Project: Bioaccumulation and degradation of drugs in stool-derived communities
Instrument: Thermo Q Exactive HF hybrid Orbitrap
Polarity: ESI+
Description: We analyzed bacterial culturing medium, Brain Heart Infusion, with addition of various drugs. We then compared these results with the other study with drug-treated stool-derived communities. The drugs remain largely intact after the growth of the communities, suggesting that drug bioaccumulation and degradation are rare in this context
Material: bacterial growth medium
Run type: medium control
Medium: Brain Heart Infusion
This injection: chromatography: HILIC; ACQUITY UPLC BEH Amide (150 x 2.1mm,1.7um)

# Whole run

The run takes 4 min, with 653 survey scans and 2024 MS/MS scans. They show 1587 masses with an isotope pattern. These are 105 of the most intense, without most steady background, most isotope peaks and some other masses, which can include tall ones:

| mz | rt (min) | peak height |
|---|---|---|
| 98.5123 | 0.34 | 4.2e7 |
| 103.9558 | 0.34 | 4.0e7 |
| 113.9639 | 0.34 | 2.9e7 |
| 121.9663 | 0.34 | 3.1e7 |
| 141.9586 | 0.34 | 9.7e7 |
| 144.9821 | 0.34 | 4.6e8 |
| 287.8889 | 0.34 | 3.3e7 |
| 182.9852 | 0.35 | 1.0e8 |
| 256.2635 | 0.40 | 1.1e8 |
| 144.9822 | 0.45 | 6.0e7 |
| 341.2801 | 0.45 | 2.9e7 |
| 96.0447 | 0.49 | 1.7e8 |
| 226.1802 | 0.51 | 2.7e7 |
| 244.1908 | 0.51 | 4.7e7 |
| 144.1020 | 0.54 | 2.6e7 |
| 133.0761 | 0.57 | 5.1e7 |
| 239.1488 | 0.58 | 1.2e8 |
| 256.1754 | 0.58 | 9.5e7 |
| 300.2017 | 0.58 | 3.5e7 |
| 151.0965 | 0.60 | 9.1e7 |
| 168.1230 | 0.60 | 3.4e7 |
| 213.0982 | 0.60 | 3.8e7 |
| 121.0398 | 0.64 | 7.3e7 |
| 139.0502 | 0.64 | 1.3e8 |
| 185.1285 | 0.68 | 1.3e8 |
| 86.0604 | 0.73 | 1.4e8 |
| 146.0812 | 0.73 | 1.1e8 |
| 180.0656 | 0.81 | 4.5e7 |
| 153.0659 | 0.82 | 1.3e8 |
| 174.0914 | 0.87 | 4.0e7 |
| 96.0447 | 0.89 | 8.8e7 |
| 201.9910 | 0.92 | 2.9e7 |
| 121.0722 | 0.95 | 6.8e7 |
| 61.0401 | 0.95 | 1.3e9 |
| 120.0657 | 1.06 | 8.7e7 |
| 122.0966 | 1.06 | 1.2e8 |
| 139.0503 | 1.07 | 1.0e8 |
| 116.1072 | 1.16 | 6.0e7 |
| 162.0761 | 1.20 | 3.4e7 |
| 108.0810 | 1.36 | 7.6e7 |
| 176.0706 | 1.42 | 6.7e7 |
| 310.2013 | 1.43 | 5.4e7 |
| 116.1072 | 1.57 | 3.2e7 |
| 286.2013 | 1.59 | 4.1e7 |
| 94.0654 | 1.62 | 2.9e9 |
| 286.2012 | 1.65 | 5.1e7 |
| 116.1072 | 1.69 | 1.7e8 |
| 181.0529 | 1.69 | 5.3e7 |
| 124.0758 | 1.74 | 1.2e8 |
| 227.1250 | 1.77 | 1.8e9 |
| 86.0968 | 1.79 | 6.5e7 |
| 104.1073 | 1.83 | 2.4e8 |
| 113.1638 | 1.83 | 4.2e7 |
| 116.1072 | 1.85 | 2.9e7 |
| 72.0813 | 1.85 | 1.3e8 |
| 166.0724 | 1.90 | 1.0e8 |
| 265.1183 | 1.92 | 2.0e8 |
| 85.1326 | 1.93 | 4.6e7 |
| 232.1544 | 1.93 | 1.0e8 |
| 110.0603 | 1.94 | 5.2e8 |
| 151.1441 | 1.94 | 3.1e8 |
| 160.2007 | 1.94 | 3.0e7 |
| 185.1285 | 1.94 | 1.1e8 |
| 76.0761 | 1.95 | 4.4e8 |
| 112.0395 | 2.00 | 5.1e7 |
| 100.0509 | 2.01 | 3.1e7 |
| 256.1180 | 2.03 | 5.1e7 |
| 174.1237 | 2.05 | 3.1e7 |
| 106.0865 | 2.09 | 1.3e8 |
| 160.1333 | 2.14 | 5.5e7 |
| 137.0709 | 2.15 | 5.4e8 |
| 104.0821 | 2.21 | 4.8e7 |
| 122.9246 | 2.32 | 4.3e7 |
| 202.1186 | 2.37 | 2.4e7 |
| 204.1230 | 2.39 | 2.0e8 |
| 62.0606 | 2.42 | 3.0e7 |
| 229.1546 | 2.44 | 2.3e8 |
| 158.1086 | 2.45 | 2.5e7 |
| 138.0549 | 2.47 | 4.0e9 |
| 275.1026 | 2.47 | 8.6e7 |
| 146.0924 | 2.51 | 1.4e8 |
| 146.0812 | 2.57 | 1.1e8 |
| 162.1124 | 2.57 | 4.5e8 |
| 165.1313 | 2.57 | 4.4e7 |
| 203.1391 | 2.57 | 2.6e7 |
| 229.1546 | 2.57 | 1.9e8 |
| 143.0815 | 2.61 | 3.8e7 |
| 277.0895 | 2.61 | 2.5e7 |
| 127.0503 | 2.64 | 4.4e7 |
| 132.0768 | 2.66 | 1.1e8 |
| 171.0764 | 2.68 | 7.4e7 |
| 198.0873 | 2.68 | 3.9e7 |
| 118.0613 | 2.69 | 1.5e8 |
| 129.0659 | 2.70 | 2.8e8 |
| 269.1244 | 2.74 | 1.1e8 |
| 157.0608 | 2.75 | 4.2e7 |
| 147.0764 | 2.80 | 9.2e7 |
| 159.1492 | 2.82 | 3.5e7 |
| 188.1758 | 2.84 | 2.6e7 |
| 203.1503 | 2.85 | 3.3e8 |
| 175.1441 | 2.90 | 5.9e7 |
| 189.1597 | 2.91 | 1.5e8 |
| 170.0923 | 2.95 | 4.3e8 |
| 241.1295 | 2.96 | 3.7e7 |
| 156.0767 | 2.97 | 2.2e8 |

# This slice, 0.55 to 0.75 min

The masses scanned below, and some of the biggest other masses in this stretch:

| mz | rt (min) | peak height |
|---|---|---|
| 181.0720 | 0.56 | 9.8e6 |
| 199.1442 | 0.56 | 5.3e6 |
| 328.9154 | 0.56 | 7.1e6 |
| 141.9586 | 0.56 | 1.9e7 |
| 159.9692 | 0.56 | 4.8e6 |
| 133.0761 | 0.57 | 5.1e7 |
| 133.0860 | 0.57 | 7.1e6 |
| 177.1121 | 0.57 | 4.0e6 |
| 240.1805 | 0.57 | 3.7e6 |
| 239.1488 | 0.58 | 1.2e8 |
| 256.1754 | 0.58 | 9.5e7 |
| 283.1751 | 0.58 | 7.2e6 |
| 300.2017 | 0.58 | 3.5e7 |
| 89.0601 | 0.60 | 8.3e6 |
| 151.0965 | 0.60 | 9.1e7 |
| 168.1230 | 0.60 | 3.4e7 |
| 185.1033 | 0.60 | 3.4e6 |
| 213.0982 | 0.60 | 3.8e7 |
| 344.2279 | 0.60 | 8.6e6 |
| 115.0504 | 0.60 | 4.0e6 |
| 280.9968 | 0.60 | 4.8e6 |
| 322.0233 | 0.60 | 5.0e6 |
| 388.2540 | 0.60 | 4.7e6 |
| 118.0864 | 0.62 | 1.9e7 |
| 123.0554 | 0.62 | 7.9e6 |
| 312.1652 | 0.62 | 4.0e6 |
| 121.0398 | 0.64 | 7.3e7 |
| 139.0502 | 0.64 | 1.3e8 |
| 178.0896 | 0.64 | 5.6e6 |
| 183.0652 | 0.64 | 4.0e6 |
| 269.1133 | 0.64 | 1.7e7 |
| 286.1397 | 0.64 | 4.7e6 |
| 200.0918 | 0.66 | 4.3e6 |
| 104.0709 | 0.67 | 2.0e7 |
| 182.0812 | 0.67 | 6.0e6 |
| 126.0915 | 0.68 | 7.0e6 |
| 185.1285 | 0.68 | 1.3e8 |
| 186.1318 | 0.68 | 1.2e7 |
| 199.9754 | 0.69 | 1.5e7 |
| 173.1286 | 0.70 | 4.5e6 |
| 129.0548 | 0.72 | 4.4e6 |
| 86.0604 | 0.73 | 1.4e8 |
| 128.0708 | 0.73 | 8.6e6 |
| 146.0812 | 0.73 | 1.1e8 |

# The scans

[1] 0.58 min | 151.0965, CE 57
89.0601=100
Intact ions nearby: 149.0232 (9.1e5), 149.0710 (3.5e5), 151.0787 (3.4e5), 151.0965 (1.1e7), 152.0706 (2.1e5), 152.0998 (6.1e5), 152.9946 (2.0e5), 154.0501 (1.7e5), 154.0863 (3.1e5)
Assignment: Ion formula C6H15O4+; adduct and structure open. Class: Organooxygen compounds.
Peaks: m/z 89.0601 C4H9O2+ loss of C2H6O2

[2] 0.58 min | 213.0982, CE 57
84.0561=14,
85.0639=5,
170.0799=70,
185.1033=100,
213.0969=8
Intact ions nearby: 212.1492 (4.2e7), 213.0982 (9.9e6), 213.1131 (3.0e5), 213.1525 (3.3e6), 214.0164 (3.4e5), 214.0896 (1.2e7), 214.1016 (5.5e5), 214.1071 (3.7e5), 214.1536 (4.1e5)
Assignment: [M+H]+ of C8H12N4O3, probably CN(C=O)c1c(N)n(C)c(=O)n(C)c1=O. Class: Diazines.
Structure candidates for C8H12N4O3 [M+H]+, most likely first: CN(C=O)c1c(N)n(C)c(=O)n(C)c1=O, p=0.72; not listed, p=0.28
Peaks: m/z 213.0969 precursor; m/z 185.1033 C7H13N4O2+ loss of CO; m/z 170.0799 C6H10N4O2+•; m/z 84.0561 C3H6N3+

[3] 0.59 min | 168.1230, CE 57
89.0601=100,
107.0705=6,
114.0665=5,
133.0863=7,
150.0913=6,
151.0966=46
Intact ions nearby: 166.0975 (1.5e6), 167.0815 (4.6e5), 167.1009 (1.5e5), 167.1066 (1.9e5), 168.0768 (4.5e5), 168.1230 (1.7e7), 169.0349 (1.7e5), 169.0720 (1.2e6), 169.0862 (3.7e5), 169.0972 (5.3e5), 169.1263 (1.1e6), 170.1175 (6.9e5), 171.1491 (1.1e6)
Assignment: [M+NH4]+ of C6H14O4, probably Triethylene glycol, OCCOCCOCCO. Class: Organooxygen compounds.
Structure candidates for C6H14O4 [M+NH4]+, most likely first: Triethylene glycol, OCCOCCOCCO, p=0.81; not listed, p=0.19
Peaks: m/z 151.0966 C6H15O4+ loss of NH3; m/z 133.0863 C6H13O3+ loss of H2O + NH3; m/z 107.0705 C4H11O3+ (piece *OCCOCCO); m/z 89.0601 C4H9O2+ (piece *CCOCCO)

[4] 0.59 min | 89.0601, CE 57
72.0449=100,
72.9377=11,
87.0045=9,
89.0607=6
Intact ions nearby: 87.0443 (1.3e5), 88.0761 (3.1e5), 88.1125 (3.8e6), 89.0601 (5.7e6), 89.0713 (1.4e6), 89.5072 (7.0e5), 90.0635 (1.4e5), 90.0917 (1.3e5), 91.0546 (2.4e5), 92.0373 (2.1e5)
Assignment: Elutes with scan 3, whose fragments include this mass, so it may be a piece formed before the scan. Going by this scan only: Ion formula C4H9O2+; adduct and structure open. Possibly formed in the source. Much of the strong signal is not assigned to this ion.

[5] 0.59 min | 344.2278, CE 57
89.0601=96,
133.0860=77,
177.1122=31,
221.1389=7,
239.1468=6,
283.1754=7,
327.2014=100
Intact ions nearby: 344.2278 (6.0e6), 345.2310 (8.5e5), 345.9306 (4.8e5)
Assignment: C14H30O8, seen as [M+NH4]+; assigned to heptaethylene glycol, OCCOCCOCCOCCOCCOCCOCCO. Class: Organooxygen compounds.
Structure candidates for C14H30O8 [M+NH4]+, most likely first: heptaethylene glycol, OCCOCCOCCOCCOCCOCCOCCO, p=0.95; not listed, p=0.05
Peaks: m/z 327.2014 C14H31O8+ loss of NH3; m/z 283.1754 C12H27O7+ (piece *OCCOCCOCCOCCOCCOCCO); m/z 177.1122 C8H17O4+ (piece *CCOCCOCCOCCO); m/z 133.0860 C6H13O3+ (piece *CCOCCOCCO); m/z 89.0601 C4H9O2+ (piece *CCOCCO)

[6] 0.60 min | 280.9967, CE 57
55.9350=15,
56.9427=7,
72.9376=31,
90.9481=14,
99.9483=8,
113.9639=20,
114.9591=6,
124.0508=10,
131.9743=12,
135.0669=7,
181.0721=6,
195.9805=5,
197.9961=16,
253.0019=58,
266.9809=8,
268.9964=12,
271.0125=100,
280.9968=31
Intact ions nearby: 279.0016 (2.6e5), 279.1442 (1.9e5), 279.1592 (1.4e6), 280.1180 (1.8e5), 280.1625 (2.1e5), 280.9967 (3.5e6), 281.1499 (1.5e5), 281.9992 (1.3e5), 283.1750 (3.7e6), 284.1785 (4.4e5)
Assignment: Losses from the precursor: CO to 253.0019.

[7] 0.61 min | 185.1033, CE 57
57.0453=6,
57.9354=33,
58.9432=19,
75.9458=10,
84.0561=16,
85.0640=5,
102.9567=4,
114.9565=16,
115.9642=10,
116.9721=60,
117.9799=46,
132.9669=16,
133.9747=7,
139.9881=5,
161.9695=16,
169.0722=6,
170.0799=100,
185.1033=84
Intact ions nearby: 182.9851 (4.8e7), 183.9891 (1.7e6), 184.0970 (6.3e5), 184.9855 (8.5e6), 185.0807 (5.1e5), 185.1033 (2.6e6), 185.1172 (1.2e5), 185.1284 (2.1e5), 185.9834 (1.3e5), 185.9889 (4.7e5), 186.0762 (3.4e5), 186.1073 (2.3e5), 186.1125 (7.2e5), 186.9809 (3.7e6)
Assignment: Appears at about the same time as scan 2, whose fragments include this mass, so it may be a piece formed before the scan. From this scan alone: Ion formula C7H13N4O2+; adduct and structure open. Possibly formed in the source. Much of the strong signal is not assigned to this ion. The spectrum may be mixed.

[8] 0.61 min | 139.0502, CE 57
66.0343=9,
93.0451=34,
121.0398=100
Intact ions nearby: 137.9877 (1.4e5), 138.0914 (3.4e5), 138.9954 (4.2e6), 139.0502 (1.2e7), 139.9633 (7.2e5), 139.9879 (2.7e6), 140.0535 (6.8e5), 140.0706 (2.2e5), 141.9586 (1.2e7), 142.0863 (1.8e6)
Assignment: Likely Urocanic acid, O=C(O)C=Cc1cnc[nH]1 or a close isomer (C6H6N2O2, [M+H]+). Class: Azoles.
Structure candidates for C6H6N2O2 [M+H]+, most likely first: Urocanic acid, O=C(O)C=Cc1cnc[nH]1, p=0.39; not listed, p=0.61
Peaks: m/z 121.0398 C6H5N2O+ loss of H2O; m/z 93.0451 C5H5N2+ loss of CH2O2; m/z 66.0343 C4H4N+ loss of C2H3NO2

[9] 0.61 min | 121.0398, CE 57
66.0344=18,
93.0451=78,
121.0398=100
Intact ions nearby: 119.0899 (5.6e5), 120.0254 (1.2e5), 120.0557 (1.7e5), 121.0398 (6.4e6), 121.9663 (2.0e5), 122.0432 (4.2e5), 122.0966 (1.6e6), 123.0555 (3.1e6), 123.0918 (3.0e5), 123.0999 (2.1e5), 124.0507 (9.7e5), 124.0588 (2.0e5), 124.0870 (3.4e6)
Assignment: Elutes with scan 8, and together they fit one molecule, C6H6N2O2, as [M+H]+ there and [M+H-H2O]+ here. The ion is then C6H5N2O+.
Peaks: m/z 121.0398 precursor; m/z 93.0451 C5H5N2+ loss of CO; m/z 66.0344 C4H4N+ loss of C2HNO

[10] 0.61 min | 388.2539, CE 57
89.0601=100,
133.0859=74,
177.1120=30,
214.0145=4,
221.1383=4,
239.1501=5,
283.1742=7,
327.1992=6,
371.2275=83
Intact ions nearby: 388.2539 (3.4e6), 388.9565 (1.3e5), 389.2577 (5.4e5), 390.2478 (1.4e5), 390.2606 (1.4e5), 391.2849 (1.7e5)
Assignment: C16H34O9, seen as [M+NH4]+; assigned to Octaethylene glycol, OCCOCCOCCOCCOCCOCCOCCOCCO. Class: Organooxygen compounds.
Structure candidates for C16H34O9 [M+NH4]+, most likely first: Octaethylene glycol, OCCOCCOCCOCCOCCOCCOCCOCCO, p=0.92; not listed, p=0.08
Peaks: m/z 371.2275 C16H35O9+ loss of NH3; m/z 239.1501 C10H23O6+ (piece *OCCOCCOCCOCCOCCO); m/z 177.1120 C8H17O4+ (piece *CCOCCOCCOCCO); m/z 133.0859 C6H13O3+ (piece *CCOCCOCCO); m/z 89.0601 C4H9O2+ (piece *CCOCCO)

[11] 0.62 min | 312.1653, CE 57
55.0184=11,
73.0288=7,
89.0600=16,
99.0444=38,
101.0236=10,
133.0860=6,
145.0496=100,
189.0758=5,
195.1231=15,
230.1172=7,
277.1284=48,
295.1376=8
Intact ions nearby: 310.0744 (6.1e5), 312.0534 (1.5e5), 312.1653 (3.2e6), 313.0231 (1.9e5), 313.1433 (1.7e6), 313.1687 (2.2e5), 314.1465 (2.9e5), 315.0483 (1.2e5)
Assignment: Best ion formula, uncertain: C12H26NO8+.
Peaks: m/z 277.1284 C12H21O7+ loss of H2O + NH3; m/z 195.1231 C8H19O5+; m/z 145.0496 C6H9O4+; m/z 133.0860 C6H13O3+; m/z 101.0236 C4H5O3+; m/z 99.0444 C5H7O2+; m/z 89.0600 C4H9O2+; m/z 73.0288 C3H5O2+; m/z 55.0184 C3H3O+

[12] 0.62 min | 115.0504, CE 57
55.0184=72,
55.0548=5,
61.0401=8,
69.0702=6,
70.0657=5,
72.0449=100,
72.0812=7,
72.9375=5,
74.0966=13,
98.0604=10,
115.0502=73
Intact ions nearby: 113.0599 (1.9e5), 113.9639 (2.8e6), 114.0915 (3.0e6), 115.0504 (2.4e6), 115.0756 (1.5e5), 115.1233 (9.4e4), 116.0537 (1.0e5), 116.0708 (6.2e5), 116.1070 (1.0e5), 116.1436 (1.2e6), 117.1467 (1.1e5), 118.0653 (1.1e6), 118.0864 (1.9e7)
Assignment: C4H7N2O2+; most likely C4H6N2O2 as [M+H]+. No structure assigned.
Structure candidates for C4H6N2O2 [M+H]+, most likely first: N-carbamoylprop-2-enamide, C=CC(=O)NC(N)=O, p=0.12; 5,6-Dihydrouracil, O=C1CCNC(=O)N1, p=0.07; not listed, p=0.81
Peaks: m/z 115.0502 precursor; m/z 72.0449 C3H6NO+ loss of HNCO; m/z 55.0184 C3H3O+ loss of CH4N2O

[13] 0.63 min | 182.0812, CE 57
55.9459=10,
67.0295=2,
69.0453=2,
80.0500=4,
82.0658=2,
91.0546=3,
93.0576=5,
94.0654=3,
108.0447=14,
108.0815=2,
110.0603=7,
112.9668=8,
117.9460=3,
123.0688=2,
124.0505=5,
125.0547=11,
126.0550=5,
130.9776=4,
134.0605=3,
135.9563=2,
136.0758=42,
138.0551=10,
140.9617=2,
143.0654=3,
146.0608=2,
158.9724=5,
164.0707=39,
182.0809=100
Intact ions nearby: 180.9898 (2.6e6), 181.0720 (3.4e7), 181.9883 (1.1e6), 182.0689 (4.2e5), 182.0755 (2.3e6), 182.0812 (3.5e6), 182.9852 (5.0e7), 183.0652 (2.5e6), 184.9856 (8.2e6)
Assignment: Ion formula C9H12NO3+; adduct and structure open.
Peaks: m/z 182.0809 precursor; m/z 164.0707 C9H10NO2+ loss of H2O; m/z 146.0608 C9H8NO+ loss of 2 H2O; m/z 138.0551 C7H8NO2+ loss of C2H4O; m/z 136.0758 C8H10NO+ loss of CH2O2; m/z 134.0605 C8H8NO+ loss of CH4O2; m/z 126.0550 C6H8NO2+ loss of C3H4O; m/z 110.0603 C6H8NO+ loss of C3H4O2; m/z 108.0815 C7H10N+ loss of C2H2O3; m/z 108.0447 C6H6NO+ loss of C3H6O2; m/z 94.0654 C6H8N+ loss of C3H4O3; m/z 93.0576 C6H7N+•; m/z 91.0546 C7H7+ loss of C2H5NO3; m/z 82.0658 C5H8N+; m/z 80.0500 C5H6N+

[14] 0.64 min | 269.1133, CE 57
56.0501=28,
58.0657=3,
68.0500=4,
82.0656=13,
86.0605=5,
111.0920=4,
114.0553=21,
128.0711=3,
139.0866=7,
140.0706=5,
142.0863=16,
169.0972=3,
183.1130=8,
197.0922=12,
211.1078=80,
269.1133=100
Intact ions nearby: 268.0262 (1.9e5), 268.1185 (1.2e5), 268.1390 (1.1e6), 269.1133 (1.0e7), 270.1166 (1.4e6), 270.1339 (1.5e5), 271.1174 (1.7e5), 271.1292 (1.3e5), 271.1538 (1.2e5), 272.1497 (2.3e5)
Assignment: Best ion formula, uncertain: C12H17N2O5+.
Peaks: m/z 269.1133 precursor; m/z 211.1078 C10H15N2O3+ loss of C2H2O2; m/z 197.0922 C9H13N2O3+ loss of C3H4O2; m/z 183.1130 C9H15N2O2+ loss of C3H2O3; m/z 169.0972 C8H13N2O2+; m/z 142.0863 C7H12NO2+; m/z 140.0706 C7H10NO2+; m/z 139.0866 C7H11N2O+; m/z 128.0711 C6H10NO2+; m/z 114.0553 C5H8NO2+; m/z 111.0920 C6H11N2+; m/z 86.0605 C4H8NO+; m/z 82.0656 C5H8N+; m/z 68.0500 C4H6N+; m/z 58.0657 C3H8N+; m/z 56.0501 C3H6N+

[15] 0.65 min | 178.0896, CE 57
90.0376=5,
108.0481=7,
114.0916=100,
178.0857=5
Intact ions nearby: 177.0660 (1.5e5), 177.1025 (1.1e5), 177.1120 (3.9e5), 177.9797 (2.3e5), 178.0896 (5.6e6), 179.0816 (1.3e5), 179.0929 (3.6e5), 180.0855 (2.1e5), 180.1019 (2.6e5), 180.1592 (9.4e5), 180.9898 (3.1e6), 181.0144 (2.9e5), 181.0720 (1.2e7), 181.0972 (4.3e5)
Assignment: Ion formula C7H16NO2S+; adduct and structure open.
Peaks: m/z 114.0916 C6H12NO+ loss of CH4OS; m/z 108.0481 C3H10NOS+ loss of C4H6O; m/z 90.0376 C3H8NS+ loss of C4H8O2

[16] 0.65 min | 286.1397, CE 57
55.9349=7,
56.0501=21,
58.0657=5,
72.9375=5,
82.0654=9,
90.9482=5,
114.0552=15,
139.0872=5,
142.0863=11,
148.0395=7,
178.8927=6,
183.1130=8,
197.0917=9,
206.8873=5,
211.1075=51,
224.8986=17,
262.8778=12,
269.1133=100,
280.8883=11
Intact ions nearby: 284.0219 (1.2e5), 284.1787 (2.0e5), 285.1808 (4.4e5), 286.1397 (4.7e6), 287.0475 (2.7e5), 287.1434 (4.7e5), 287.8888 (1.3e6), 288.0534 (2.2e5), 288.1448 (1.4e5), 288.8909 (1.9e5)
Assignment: Best ion formula, uncertain: C12H20N3O5+.
Peaks: m/z 269.1133 C12H17N2O5+ loss of NH3; m/z 211.1075 C10H15N2O3+ loss of C2H5NO2; m/z 197.0917 C9H13N2O3+ loss of C3H7NO2; m/z 183.1130 C9H15N2O2+; m/z 148.0395 C8H6NO2+; m/z 142.0863 C7H12NO2+; m/z 139.0872 C7H11N2O+; m/z 114.0552 C5H8NO2+; m/z 82.0654 C5H8N+; m/z 58.0657 C3H8N+; m/z 56.0501 C3H6N+

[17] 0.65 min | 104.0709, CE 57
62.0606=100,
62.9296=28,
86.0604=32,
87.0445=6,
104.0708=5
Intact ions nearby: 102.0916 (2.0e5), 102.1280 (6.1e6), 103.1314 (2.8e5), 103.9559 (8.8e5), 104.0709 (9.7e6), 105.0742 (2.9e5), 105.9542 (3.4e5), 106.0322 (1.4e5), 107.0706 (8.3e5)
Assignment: [M+H]+ of C4H9NO2, probably N-(2-Hydroxyethyl)acetamide, CC(=O)NCCO. Class: Organonitrogen compounds.
Structure candidates for C4H9NO2 [M+H]+, most likely first: N-(2-Hydroxyethyl)acetamide, CC(=O)NCCO, p=0.71; not listed, p=0.29
Peaks: m/z 104.0708 precursor; m/z 87.0445 C4H7O2+ loss of NH3; m/z 86.0604 C4H8NO+ loss of H2O; m/z 62.0606 C2H8NO+ loss of C2H2O

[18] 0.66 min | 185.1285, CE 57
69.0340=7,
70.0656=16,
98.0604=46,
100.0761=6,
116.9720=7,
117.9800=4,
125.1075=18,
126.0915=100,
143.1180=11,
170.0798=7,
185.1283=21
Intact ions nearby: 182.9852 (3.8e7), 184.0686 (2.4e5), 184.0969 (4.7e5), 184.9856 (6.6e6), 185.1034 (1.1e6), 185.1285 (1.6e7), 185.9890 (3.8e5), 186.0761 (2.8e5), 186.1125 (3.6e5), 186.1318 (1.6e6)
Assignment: Ion formula C9H17N2O2+; adduct and structure open. Class: Pyrrolidines.
Peaks: m/z 185.1283 precursor; m/z 143.1180 C7H15N2O+ loss of C2H2O; m/z 126.0915 C7H12NO+ loss of C2H5NO; m/z 125.1075 C7H13N2+ loss of C2H4O2; m/z 100.0761 C5H10NO+ loss of C4H7NO; m/z 98.0604 C5H8NO+ loss of C4H9NO; m/z 70.0656 C4H8N+; m/z 69.0340 C4H5O+

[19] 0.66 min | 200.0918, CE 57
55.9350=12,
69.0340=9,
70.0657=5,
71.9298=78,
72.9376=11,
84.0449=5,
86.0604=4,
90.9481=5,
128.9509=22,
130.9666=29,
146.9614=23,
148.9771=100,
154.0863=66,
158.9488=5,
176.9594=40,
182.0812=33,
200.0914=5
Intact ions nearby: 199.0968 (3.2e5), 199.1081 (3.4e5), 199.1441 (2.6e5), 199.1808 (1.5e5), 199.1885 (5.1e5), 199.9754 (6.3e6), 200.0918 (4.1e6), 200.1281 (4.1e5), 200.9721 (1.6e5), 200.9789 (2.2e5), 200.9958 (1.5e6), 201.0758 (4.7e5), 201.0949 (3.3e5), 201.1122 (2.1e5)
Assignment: Best ion formula, uncertain: C9H14NO4+. Much of the strong signal is not assigned to this ion. The spectrum may be mixed.

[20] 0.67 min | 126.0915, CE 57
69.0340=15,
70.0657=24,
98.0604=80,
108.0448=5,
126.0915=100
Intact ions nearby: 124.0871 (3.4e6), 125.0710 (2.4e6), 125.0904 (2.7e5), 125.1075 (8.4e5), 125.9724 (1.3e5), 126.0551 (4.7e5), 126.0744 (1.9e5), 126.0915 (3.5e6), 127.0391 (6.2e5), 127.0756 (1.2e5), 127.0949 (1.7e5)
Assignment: Ion formula C7H12NO+; adduct and structure open. Possibly formed in the source.
Peaks: m/z 126.0915 precursor; m/z 98.0604 C5H8NO+ loss of C2H4; m/z 70.0657 C4H8N+ loss of C3H4O; m/z 69.0340 C4H5O+ loss of C3H7N

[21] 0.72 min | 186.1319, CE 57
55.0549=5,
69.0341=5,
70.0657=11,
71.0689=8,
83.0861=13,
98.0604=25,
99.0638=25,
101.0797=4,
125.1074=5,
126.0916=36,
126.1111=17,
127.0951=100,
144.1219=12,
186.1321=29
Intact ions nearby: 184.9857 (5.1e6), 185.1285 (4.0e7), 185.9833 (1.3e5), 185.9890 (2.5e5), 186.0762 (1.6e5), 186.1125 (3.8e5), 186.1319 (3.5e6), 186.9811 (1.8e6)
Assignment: Ion formula C9H17N2O2+; adduct and structure open. The selected precursor is its M+1 isotope peak.

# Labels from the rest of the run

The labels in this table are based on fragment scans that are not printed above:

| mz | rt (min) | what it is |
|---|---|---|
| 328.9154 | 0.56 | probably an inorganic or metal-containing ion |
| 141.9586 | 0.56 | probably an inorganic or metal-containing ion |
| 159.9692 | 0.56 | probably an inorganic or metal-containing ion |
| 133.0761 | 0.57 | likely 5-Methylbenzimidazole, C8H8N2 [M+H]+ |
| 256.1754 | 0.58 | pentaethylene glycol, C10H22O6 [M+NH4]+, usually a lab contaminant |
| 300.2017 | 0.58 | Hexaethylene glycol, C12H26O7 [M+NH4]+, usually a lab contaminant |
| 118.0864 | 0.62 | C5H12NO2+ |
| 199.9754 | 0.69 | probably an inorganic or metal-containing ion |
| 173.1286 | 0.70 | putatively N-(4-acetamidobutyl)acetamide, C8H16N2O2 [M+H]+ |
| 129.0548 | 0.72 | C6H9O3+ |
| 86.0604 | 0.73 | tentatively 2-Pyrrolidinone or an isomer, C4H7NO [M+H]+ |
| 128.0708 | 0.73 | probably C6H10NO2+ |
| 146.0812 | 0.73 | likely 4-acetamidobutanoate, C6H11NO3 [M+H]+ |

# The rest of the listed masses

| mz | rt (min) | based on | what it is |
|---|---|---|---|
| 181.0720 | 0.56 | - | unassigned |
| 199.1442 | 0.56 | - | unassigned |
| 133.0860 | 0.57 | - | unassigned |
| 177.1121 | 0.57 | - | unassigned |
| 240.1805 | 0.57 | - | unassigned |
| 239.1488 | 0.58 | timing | probably [M+H]+ of the molecule that gives 256.1754 (pentaethylene glycol), usually a lab contaminant |
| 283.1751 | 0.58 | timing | probably [M+H]+ of the molecule that gives 300.2017 (Hexaethylene glycol), usually a lab contaminant |
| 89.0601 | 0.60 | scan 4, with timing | C4H9O2+, probably an in-source fragment of the molecule that gives 168.1230 (likely Triethylene glycol), usually a lab contaminant |
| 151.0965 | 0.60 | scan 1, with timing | probably [M+H]+ of the molecule that gives 168.1230 (likely Triethylene glycol), usually a lab contaminant |
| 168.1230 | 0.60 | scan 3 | likely Triethylene glycol, C6H14O4 [M+NH4]+, usually a lab contaminant |
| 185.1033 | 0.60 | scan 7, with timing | C7H13N4O2+, probably an in-source fragment of the molecule that gives 213.0982 (likely CN(C=O)c1c(N)n(C)c(=O)n(C)c1=O) |
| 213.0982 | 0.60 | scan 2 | likely CN(C=O)c1c(N)n(C)c(=O)n(C)c1=O, C8H12N4O3 [M+H]+ |
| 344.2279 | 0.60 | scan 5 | heptaethylene glycol, C14H30O8 [M+NH4]+, usually a lab contaminant |
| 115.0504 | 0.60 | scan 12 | probably C4H6N2O2 [M+H]+ |
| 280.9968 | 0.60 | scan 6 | unassigned |
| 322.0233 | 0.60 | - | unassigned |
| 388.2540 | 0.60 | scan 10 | Octaethylene glycol, C16H34O9 [M+NH4]+, usually a lab contaminant |
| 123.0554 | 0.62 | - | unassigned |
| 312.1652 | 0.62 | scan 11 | tentatively C12H26NO8+ |
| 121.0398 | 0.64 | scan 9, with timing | probably [M+H-H2O]+ of the molecule that gives 139.0502 (likely Urocanic acid or an isomer) |
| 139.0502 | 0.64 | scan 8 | likely Urocanic acid or an isomer, C6H6N2O2 [M+H]+ |
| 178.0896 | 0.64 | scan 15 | C7H16NO2S+ |
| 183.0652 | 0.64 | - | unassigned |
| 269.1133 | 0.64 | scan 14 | tentatively C12H17N2O5+ |
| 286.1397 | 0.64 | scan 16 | tentatively C12H20N3O5+ |
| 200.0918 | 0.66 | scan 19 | tentatively C9H14NO4+ (the spectrum may be mixed) |
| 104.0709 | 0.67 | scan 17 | likely N-(2-Hydroxyethyl)acetamide, C4H9NO2 [M+H]+ |
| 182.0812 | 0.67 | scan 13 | C9H12NO3+ |
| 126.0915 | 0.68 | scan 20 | C7H12NO+ |
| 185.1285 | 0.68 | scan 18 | C9H17N2O2+ |
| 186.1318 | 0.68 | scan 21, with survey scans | probably an isotope peak of 185.1285 |

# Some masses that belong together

- At 0.58 min, 2 masses probably come from one molecule, pentaethylene glycol (C10H22O6), usually a lab contaminant: 256.1754 [M+NH4]+ and 239.1488 [M+H]+.
- At 0.58 min, 2 masses probably come from one molecule, Hexaethylene glycol (C12H26O7), usually a lab contaminant: 300.2017 [M+NH4]+ and 283.1751 [M+H]+.
- At 0.60 min, 2 masses probably come from one molecule, likely CN(C=O)c1c(N)n(C)c(=O)n(C)c1=O (C8H12N4O3): 213.0982 [M+H]+ and 185.1033 fragment.
- At 0.60 min, 3 masses probably come from one molecule, likely Triethylene glycol (C6H14O4), usually a lab contaminant: 168.1230 [M+NH4]+, 151.0965 [M+H]+ and 89.0601 fragment.
- At 0.64 min, 2 masses probably come from one molecule, likely Urocanic acid or an isomer (C6H6N2O2): 139.0502 [M+H]+ and 121.0398 [M+H-H2O]+.